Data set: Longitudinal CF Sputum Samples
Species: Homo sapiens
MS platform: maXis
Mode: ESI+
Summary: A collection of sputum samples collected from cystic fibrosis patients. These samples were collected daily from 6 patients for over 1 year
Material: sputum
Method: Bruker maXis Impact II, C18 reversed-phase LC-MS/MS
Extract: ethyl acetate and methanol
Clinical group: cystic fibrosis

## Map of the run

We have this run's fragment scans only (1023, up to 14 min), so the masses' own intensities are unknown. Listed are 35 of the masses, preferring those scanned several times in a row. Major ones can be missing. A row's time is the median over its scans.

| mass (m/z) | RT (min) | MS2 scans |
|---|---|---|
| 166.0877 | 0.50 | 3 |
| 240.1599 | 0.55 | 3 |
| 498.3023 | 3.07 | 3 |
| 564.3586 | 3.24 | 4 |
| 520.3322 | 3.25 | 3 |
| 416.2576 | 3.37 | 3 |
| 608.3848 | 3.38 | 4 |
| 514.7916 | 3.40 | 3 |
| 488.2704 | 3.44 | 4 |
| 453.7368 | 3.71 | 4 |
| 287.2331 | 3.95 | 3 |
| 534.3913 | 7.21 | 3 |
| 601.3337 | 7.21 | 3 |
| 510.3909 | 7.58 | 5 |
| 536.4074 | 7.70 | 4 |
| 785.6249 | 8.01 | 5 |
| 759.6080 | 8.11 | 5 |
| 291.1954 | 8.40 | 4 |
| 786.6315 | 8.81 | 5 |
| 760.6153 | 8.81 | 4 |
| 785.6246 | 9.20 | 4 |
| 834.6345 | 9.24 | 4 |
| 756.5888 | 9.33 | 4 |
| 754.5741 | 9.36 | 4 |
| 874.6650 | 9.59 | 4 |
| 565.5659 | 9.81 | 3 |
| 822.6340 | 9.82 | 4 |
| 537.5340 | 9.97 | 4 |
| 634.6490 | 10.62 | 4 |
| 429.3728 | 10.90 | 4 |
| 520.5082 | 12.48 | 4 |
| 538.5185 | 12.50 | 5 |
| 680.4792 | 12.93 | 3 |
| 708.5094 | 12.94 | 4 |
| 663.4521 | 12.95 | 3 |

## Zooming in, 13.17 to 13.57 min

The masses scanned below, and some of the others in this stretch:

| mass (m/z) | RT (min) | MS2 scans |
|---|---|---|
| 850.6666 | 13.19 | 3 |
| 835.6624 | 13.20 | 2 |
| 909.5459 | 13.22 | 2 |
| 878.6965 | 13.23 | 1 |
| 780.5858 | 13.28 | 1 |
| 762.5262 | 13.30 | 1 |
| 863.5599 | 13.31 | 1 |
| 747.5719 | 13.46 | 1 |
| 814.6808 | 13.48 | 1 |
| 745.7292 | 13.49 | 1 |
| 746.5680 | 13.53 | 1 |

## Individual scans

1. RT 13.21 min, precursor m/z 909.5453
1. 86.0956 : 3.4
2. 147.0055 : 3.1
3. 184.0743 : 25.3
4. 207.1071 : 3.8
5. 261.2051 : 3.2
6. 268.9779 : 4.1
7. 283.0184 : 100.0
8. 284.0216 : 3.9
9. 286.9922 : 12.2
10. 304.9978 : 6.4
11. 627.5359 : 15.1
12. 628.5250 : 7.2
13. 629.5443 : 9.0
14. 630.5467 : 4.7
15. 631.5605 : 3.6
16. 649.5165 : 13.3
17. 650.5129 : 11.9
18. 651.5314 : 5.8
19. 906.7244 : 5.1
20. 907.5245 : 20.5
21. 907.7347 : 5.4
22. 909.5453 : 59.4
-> Likely formula C47H83O13P ([M+Na]+, ion C47H83NaO13P+).

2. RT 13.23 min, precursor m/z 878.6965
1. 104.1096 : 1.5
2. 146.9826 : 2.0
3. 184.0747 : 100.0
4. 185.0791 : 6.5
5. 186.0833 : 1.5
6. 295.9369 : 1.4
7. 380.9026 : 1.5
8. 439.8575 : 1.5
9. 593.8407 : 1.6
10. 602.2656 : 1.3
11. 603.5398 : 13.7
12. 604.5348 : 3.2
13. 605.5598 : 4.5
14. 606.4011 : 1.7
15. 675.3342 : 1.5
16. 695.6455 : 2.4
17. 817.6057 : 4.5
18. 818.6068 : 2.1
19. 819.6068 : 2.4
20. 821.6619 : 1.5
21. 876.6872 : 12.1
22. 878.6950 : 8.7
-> Likely formula C52H96NO7P ([M+H]+, ion C52H97NO7P+). This scan alone may not settle the call.
Assigned peaks: 878.6950 = C52H97NO7P+ (precursor) | 603.5398 = C39H71O4+ | 184.0747 = C5H15NO4P+

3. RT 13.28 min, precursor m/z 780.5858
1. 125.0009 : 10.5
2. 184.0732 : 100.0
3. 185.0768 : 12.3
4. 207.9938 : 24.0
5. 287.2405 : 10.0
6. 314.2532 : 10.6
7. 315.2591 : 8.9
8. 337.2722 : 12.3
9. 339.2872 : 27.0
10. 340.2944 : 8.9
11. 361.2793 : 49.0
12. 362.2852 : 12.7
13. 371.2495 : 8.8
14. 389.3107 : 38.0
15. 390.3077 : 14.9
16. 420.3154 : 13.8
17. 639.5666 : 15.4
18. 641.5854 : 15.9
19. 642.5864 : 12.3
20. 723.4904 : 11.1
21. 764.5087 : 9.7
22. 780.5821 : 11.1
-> Ion formula probably C45H83NO7P+.
Assigned peaks: 642.5864 = C42H76NO3+ | 420.3154 = C25H42NO4+ | 389.3107 = C28H39N+• | 361.2793 = C26H35N+• | 207.9938 = C9H5O4P+• | 184.0732 = C5H15NO4P+ | 125.0009 = C2H6O4P+

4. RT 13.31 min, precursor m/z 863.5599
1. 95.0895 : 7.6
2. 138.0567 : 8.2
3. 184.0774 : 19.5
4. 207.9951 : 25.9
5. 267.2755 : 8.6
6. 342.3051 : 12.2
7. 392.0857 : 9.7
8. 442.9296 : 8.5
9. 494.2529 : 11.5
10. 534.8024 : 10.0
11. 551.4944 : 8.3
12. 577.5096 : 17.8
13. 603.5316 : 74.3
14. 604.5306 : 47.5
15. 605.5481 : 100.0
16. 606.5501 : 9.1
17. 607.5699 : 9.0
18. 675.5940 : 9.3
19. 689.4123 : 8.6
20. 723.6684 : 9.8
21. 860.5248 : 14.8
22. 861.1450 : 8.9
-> A weak lead: PI 36:2, C45H83O13P, [M+H]+. This scan alone may not settle the call.
Assigned peaks: 675.5940 = C43H79O5+ | 607.5699 = C39H75O4+ | 577.5096 = C33H69O7+

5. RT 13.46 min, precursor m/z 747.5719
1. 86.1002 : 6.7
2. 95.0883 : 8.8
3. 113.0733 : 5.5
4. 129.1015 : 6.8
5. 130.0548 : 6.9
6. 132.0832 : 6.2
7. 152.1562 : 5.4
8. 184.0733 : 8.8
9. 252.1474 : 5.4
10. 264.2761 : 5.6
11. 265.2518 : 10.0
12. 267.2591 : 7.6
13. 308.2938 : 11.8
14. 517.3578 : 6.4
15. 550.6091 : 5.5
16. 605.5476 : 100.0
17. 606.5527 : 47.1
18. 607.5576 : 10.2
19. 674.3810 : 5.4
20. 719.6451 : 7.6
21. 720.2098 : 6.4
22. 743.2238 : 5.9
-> Ion formula C41H81NO8P+; adduct and structure open. Class: Glycerophospholipids. What was isolated is the M+1 isotope of that ion.

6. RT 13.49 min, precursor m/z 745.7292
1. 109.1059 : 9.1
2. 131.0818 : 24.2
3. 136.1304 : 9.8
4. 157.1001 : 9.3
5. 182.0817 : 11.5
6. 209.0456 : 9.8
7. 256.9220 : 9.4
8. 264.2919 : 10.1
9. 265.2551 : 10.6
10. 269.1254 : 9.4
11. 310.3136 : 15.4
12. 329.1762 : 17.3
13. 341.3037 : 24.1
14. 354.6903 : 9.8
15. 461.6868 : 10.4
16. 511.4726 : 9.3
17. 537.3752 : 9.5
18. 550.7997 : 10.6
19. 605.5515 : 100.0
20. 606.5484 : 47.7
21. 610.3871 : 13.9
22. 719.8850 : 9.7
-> Low-mass fragments fit 131.0818 C5H11N2O2+. Formula: undetermined. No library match.

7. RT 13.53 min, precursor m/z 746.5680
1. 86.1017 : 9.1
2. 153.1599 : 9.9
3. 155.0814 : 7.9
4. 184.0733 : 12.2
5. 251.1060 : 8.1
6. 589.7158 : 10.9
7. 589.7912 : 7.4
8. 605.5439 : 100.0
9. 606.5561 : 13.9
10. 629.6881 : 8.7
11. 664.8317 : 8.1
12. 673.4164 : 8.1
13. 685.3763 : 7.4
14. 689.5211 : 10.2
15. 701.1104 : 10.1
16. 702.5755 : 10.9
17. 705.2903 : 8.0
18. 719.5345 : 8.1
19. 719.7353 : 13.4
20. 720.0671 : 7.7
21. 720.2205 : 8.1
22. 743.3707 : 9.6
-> Ion formula C41H81NO8P+; adduct and structure open.
Assigned peaks: 251.1060 = C10H20O5P+ | 184.0733 = C5H15NO4P+

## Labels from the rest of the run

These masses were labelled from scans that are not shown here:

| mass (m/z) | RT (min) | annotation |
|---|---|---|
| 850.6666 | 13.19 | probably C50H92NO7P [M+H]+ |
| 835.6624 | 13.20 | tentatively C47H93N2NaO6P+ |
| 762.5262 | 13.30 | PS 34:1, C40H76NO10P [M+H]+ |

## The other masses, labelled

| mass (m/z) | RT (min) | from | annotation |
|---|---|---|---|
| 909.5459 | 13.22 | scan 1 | probably C47H83O13P [M+Na]+ |
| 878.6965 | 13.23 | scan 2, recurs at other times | probably C52H96NO7P [M+H]+ (perhaps background, or a peak's tail) |
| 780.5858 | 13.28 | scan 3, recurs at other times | tentatively C45H83NO7P+ (perhaps background, or a peak's tail) |
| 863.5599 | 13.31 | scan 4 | tentatively PI 36:2, C45H83O13P [M+H]+ |
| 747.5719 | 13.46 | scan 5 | perhaps an isotope peak of C41H81NO8P+ |
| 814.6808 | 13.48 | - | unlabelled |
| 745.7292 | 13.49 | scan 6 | unlabelled |
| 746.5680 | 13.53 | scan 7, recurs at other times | C41H81NO8P+ (perhaps background, or a peak's tail) |